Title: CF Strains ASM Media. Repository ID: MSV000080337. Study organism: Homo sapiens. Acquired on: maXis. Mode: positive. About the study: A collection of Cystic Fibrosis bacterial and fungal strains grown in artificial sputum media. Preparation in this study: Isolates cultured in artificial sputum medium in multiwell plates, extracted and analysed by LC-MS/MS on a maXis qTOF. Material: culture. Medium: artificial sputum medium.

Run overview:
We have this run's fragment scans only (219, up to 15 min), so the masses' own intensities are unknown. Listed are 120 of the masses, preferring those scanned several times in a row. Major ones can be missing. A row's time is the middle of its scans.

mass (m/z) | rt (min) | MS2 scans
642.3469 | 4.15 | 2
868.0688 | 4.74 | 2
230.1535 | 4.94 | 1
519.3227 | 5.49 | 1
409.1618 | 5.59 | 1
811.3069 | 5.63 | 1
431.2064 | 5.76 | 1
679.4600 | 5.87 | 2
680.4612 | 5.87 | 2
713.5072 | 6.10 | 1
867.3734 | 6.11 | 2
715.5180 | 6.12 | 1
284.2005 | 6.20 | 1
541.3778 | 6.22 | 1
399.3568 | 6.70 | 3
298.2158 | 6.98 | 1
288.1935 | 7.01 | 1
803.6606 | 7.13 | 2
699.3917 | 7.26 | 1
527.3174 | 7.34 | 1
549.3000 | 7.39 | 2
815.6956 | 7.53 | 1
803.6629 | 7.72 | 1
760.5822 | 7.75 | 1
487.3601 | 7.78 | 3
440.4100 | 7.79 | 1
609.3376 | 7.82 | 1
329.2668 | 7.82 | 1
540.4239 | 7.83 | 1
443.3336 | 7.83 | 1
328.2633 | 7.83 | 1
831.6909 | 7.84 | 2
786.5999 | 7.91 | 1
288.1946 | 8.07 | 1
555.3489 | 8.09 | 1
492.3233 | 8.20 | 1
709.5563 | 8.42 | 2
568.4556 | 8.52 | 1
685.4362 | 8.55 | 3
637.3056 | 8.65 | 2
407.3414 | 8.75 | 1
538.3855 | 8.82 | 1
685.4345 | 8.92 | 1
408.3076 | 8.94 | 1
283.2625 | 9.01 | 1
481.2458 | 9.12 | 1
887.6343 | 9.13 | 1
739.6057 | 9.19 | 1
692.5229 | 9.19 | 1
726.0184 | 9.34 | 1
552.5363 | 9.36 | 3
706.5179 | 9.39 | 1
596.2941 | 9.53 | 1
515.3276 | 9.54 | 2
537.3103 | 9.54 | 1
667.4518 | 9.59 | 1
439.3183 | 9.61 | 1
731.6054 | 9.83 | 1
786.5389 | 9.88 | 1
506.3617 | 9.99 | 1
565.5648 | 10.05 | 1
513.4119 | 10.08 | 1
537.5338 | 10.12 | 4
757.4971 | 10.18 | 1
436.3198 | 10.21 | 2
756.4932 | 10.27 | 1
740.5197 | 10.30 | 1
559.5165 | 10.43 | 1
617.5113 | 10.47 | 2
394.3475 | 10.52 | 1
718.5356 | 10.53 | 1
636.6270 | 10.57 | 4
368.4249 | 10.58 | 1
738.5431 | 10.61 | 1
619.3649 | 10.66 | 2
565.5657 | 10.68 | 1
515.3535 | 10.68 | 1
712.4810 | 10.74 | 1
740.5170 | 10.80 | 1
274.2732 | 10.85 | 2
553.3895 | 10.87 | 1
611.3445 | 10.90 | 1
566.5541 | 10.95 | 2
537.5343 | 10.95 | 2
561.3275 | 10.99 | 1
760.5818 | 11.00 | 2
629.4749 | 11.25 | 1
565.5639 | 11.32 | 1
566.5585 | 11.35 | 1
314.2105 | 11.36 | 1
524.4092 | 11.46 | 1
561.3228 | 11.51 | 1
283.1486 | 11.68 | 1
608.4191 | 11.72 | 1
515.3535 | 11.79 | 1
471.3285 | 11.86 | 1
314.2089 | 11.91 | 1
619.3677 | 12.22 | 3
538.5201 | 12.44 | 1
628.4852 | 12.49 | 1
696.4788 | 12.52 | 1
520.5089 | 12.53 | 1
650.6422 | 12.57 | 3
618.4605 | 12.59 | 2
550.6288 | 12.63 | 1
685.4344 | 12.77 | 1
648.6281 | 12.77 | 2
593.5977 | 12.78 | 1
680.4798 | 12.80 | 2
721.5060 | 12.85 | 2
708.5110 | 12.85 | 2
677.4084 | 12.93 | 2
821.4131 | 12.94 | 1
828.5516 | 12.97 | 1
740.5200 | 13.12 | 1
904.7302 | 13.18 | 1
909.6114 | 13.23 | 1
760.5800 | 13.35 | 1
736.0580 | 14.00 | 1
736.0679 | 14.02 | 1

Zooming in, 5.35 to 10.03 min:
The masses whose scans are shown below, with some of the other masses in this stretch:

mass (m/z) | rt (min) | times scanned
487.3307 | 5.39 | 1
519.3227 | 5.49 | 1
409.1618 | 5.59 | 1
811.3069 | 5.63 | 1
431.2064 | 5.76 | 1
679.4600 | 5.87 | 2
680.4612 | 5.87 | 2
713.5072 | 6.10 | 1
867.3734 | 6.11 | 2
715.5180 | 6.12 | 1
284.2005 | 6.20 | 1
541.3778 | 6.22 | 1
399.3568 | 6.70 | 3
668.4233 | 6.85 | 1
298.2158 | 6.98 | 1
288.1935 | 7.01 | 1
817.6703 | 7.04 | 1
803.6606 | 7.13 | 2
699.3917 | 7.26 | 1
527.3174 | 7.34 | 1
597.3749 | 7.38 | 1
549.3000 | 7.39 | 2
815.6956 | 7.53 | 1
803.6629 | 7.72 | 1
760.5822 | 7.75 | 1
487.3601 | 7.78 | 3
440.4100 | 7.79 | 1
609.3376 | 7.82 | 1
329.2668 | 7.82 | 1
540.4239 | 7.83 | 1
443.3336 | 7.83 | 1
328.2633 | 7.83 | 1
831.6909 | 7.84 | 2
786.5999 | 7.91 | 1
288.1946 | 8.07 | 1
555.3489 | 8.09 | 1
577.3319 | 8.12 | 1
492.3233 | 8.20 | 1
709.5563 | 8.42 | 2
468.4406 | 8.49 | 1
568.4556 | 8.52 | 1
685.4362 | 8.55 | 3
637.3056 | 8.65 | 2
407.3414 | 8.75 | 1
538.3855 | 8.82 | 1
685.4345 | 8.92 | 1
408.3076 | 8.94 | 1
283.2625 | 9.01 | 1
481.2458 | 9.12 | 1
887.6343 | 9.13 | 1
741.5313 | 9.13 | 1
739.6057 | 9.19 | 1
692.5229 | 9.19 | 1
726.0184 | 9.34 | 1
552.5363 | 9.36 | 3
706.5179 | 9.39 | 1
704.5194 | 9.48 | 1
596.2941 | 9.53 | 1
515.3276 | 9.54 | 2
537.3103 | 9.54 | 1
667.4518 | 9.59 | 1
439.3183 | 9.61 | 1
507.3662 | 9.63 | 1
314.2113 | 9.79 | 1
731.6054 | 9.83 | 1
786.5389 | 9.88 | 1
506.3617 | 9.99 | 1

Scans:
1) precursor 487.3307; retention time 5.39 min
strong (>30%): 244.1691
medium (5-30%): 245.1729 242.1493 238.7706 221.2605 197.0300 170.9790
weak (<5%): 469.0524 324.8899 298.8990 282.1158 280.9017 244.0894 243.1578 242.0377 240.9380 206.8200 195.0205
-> Composition C32H43N2O2+; not identified further. This scan alone may not settle the call. Estimated probability 0.94.
Assigned peaks: 244.1691 C16H22NO+

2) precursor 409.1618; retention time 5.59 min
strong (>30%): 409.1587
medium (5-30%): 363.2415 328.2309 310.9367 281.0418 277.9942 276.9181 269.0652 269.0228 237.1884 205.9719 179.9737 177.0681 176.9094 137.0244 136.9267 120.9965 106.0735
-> Ion formula probably C22H26NaO6+. This scan alone may not settle the call.

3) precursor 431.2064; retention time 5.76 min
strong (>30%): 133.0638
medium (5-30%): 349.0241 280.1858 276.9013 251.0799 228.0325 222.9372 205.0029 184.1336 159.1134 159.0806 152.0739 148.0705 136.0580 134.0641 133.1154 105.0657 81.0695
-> Ion formula probably C24H31O7+. This scan alone may not settle the call.

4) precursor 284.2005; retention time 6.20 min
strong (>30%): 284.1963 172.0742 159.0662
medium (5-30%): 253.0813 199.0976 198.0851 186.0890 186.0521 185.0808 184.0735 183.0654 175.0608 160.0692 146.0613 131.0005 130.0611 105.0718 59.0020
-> Ion C19H26NO+, likely [M+H]+ of C19H25NO; structure open. Much of the strong signal is not assigned to this ion.

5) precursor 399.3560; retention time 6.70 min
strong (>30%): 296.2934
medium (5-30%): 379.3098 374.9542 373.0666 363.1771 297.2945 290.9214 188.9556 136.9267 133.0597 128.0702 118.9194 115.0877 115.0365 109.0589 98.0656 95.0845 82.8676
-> Ion formula probably C23H47N2O3+. Estimated probability 0.55.
Possible structures for C23H46N2O3 [M+H]+ (probability): pendecamaine, CCCCCCCCCCCCCCCC(=O)NCCC[N+](C)(C)CC(=O)[O-] 49% | none of these 51%
Assigned peaks: 95.0845 C7H11+ | 115.0877 C5H11N2O+ | 128.0702 C6H10NO2+ | 133.0597 C4H9N2O3+ | 296.2934 C19H38NO+

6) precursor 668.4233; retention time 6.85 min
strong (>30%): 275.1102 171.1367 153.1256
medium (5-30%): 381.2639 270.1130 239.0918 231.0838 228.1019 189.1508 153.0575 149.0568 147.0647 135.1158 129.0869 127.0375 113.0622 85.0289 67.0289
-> Ion formula probably C32H62NO13+. This scan alone may not settle the call.

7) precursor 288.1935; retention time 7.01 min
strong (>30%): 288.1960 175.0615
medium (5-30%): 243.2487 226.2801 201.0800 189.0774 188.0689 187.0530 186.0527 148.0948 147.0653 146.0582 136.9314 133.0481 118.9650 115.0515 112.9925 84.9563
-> Composition C18H26NO2+; not identified further. This scan alone may not settle the call.

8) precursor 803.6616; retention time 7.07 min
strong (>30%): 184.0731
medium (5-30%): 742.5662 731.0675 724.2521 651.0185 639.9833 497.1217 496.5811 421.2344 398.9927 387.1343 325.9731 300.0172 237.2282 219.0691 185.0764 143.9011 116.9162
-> Ion formula probably C45H92N2O7P+.
Assigned peaks: 184.0731 C5H15NO4P+

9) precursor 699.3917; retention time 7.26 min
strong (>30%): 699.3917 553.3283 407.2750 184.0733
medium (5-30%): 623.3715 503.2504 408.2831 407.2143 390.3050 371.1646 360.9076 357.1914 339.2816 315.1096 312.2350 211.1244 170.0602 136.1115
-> Formula candidates: C41H52FN4O5+, score 0.37. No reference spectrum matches.

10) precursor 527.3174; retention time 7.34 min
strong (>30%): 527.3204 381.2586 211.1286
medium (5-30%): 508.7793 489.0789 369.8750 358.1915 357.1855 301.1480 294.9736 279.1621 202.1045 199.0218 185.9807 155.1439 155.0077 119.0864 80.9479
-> Tentatively Rha-C10-C10, CCCCCCCC(CC(=O)O)OC(=O)CC(CCCCCCC)OC1OC(C)C(O)C(O)C1O or a related isomer (C26H48O9, [M+Na]+).

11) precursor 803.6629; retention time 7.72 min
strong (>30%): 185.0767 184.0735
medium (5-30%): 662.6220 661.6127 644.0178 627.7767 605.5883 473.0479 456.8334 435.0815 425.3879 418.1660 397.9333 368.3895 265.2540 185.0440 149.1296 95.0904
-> Ion formula probably C45H92N2O7P+.
Assigned peaks: 149.1296 C6H17N2O2+ | 184.0735 C5H15NO4P+ | 265.2540 C18H33O+ | 368.3895 C24H50NO+ | 662.6220 C39H85NO4P+

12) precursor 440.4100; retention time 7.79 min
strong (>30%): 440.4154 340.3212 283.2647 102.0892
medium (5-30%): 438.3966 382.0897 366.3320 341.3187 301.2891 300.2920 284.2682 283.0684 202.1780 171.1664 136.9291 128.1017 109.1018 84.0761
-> Ion formula probably C27H54NO3+. Much of the strong signal is not assigned to this ion.

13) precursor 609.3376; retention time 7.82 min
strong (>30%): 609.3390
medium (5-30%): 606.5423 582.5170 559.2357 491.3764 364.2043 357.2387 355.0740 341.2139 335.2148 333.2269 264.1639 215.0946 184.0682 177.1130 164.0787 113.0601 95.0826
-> Ion formula probably C34H50NaO8+. This ion alone may not settle the call.

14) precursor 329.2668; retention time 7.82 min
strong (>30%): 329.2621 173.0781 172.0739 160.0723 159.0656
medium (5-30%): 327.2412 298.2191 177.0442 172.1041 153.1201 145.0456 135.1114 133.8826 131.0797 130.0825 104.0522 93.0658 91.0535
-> Formula candidates: C19H37O4+, score 0.12. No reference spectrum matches.

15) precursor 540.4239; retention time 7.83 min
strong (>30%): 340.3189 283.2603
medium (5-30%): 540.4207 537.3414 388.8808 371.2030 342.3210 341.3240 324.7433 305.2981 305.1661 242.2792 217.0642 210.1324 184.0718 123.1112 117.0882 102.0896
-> Ion formula probably C31H58NO6+. This scan alone may not settle the call.

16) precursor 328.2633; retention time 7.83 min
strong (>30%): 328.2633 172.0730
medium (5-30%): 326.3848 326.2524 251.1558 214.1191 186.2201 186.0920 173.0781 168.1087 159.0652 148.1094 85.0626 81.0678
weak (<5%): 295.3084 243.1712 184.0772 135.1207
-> Ion C22H34NO+, likely [M+H]+ of C22H33NO; structure open.

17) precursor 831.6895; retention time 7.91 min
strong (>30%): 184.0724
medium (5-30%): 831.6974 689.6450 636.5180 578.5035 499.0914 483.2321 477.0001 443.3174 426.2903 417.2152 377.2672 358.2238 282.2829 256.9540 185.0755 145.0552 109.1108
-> Ion formula probably C47H96N2O7P+. This scan alone may not settle the call. Estimated probability 0.71.
Assigned peaks: 184.0724 C5H15NO4P+ | 831.6974 C47H96N2O7P+ (precursor)

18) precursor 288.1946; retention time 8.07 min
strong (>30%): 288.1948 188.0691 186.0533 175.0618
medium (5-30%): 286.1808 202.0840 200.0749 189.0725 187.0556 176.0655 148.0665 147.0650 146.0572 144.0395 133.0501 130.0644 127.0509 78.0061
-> Ion formula probably C18H26NO2+.

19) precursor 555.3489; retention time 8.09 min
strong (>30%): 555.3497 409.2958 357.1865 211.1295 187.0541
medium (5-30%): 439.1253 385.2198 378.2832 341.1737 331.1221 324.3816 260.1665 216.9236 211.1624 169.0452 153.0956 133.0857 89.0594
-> Ion formula probably C28H52NaO9+. This scan alone may not settle the call.

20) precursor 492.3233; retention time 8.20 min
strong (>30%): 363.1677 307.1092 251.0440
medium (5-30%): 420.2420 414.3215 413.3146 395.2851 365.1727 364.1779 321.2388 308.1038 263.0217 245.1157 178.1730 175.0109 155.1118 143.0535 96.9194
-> Ion formula probably C28H47NO4P+. This ion alone may not settle the call. Much of the strong signal is not assigned to this ion.

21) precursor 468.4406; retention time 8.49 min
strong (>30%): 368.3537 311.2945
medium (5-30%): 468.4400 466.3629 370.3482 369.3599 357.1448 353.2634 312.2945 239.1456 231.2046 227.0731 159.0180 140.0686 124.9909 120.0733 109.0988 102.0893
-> Ion formula probably C29H58NO3+. Estimated probability 0.84.
Assigned peaks: 311.2945 C20H39O2+ | 368.3537 C23H46NO2+ | 370.3482 C26H44N+ | 468.4400 C29H58NO3+ (precursor)

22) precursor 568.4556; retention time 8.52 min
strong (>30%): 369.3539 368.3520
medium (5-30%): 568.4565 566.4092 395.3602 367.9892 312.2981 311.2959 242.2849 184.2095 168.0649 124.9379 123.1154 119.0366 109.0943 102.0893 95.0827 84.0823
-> Ion formula probably C33H62NO6+. This scan alone may not settle the call. Estimated probability 0.69.
Assigned peaks: 168.0649 C8H10NO3+ | 242.2849 C16H36N+ | 311.2959 C20H39O2+ | 368.3520 C23H46NO2+ | 568.4565 C33H62NO6+ (precursor)

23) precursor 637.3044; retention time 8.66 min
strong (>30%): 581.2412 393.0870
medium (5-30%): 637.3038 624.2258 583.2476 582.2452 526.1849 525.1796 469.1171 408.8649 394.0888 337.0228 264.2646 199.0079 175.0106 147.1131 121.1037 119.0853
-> Ion formula probably C33H51O8P2+. Estimated probability 0.58.
Possible structures for C33H50O8P2 [M+H]+ (probability): CC(C)(C)c1ccc(OP2(=O)OCC3(CO2)COP(=O)(Oc2ccc(C(C)(C)C)cc2C(C)(C)C)OC3)c(C(C)(C)C)c1 47% | none of these 53%
Assigned peaks: 119.0853 C9H11+ | 393.0870 C15H23O8P2+ | 469.1171 C21H27O8P2+ | 525.1796 C25H35O8P2+ | 581.2412 C29H43O8P2+ | 637.3038 C33H51O8P2+ (precursor)

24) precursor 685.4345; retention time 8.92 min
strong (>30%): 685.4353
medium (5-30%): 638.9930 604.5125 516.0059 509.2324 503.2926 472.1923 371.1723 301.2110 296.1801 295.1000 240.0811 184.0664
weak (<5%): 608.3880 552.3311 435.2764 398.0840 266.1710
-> Ion formula probably C42H63NaO4P+. This ion alone may not settle the call.

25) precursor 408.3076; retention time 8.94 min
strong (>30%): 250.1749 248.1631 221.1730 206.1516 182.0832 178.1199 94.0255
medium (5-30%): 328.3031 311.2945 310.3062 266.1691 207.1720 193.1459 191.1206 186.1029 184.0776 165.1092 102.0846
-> Formula: undetermined. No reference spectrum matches.

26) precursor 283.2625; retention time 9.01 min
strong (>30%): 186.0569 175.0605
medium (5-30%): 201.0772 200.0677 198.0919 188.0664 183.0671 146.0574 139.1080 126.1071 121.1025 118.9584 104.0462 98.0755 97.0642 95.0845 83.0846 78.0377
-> Ion formula probably C18H35O2+. Much of the strong signal is not assigned to this ion.

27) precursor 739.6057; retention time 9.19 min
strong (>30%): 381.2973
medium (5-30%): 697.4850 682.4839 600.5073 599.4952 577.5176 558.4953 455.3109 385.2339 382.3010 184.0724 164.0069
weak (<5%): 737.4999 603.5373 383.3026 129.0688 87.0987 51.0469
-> Composition C42H84NaO8+; not identified further. This scan alone may not settle the call. Estimated probability 0.94.
Assigned peaks: 577.5176 C35H70NaO4+

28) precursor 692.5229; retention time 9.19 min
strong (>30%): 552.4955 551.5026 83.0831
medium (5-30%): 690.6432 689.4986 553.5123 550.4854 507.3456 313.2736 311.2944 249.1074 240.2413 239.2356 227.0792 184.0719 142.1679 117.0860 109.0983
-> Ion formula probably C37H75NO8P+. Estimated probability 0.90. Likely class: Glycerophospholipids.
Assigned peaks: 184.0719 C5H15NO4P+ | 239.2356 C16H31O+ | 311.2944 C20H39O2+ | 313.2736 C19H37O3+ | 507.3456 C26H52O7P+ | 550.4854 C34H64NO4+ | 551.5026 C35H67O4+ | 552.4955 C34H66NO4+

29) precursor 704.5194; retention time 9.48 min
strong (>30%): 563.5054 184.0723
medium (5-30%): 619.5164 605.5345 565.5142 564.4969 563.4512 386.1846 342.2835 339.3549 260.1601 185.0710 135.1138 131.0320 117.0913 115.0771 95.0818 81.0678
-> Ion formula probably C38H75NO8P+. Estimated probability 0.78.
Assigned peaks: 117.0913 C6H13O2+ | 184.0723 C5H15NO4P+ | 563.5054 C36H67O4+ | 564.4969 C35H66NO4+

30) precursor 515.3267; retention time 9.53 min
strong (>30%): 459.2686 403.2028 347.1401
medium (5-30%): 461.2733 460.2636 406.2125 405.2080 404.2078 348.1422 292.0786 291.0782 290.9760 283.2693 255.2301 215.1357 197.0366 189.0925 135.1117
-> Ion formula probably C31H48O4P+. This scan alone may not settle the call. Estimated probability 0.72.
Assigned peaks: 197.0366 C9H10O3P+ | 291.0782 C15H16O4P+ | 347.1401 C19H24O4P+ | 403.2028 C23H32O4P+ | 459.2686 C27H40O4P+

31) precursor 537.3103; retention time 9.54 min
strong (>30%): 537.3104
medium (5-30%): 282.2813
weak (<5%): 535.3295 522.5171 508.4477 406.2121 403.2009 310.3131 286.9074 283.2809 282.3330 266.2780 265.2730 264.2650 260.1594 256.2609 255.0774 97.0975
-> Ion formula probably C31H47NaO4P+. This ion alone may not settle the call.

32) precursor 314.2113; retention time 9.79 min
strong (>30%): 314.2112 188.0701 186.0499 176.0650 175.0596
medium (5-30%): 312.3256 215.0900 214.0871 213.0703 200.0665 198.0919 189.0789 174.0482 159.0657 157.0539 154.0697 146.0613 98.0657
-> Ion C20H28NO2+, likely [M+H]+ of C20H27NO2; structure open. Much of the strong signal is not assigned to this ion.

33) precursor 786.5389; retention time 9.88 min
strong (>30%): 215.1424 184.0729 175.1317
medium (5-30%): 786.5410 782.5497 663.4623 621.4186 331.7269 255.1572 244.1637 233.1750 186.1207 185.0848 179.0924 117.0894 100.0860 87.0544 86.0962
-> Fragments with one fitting formula: 100.0860 C4H10N3+, 87.0544 C3H7N2O+, 86.0962 C5H12N+. Formula: undetermined. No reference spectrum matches.

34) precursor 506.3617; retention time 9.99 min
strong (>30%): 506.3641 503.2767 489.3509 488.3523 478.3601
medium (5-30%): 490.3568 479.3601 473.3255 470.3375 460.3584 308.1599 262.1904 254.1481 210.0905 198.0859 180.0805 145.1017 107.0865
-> Neutral losses: H2O to 488.3523, 2 H2O to 470.3375, CH2O2 to 460.3584. Fragments with one fitting formula: 145.1017 C11H13+, 107.0865 C8H11+. Formula: undetermined. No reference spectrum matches.

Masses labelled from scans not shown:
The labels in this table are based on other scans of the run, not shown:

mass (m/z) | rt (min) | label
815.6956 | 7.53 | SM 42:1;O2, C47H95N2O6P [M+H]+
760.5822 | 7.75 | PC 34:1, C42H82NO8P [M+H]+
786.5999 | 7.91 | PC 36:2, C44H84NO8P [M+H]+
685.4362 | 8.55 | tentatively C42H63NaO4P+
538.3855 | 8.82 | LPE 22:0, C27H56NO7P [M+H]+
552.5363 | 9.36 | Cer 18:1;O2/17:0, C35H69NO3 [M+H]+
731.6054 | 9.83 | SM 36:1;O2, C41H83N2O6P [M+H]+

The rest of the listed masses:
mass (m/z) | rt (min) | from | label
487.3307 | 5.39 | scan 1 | probably C32H43N2O2+
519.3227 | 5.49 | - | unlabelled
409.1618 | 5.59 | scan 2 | tentatively C22H26NaO6+
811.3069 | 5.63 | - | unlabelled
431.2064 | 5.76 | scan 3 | tentatively C24H31O7+
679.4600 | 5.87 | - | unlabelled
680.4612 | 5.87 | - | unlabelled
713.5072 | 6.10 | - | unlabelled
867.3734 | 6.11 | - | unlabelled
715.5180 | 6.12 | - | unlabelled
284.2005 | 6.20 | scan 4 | probably C19H25NO [M+H]+ (the spectrum may be mixed)
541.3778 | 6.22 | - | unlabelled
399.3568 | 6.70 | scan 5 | tentatively C23H47N2O3+
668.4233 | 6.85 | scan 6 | tentatively C32H62NO13+
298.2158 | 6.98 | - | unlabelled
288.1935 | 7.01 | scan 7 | probably C18H26NO2+
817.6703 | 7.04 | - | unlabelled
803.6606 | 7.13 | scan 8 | tentatively C45H92N2O7P+
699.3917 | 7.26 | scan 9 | unlabelled
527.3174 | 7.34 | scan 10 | tentatively Rha-C10-C10 or an isomer, C26H48O9 [M+Na]+
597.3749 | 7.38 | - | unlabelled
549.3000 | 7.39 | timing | probably [M+2Na-H]+ of the molecule that gives 527.3174 (tentatively Rha-C10-C10 or an isomer)
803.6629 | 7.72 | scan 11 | tentatively C45H92N2O7P+
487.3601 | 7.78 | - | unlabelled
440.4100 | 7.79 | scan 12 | tentatively C27H54NO3+ (the spectrum may be mixed)
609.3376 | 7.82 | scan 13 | tentatively C34H50NaO8+
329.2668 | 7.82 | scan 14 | unlabelled
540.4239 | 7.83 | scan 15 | tentatively C31H58NO6+
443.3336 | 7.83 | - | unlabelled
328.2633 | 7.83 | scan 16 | probably C22H33NO [M+H]+
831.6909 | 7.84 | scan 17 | tentatively C47H96N2O7P+
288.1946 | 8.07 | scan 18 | tentatively C18H26NO2+
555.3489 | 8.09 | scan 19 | tentatively C28H52NaO9+
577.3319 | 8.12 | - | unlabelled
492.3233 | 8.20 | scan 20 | tentatively C28H47NO4P+ (the spectrum may be mixed)
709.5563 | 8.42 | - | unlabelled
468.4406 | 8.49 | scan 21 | tentatively C29H58NO3+
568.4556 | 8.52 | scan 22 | tentatively C33H62NO6+
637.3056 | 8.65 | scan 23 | tentatively C33H51O8P2+
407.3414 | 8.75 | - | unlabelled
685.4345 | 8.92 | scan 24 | tentatively C42H63NaO4P+
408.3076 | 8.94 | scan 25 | unlabelled
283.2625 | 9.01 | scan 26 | tentatively C18H35O2+ (the spectrum may be mixed)
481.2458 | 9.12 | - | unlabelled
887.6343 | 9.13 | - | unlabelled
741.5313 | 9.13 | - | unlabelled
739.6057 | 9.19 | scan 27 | probably C42H84NaO8+
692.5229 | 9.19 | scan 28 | tentatively C37H75NO8P+
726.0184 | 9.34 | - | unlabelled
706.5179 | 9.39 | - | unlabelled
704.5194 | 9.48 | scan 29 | tentatively C38H75NO8P+
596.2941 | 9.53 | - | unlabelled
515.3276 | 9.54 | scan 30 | tentatively C31H48O4P+
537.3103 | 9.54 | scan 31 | tentatively C31H47NaO4P+
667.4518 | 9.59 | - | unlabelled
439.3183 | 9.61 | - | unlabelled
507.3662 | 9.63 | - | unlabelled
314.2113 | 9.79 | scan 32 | probably C20H27NO2 [M+H]+ (the spectrum may be mixed)
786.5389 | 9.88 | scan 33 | unlabelled
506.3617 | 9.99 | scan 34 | unlabelled

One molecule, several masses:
- At 7.34 min, 2 masses probably come from one molecule, tentatively Rha-C10-C10 or an isomer (C26H48O9): 527.3174 [M+Na]+ and 549.3000 [M+2Na-H]+.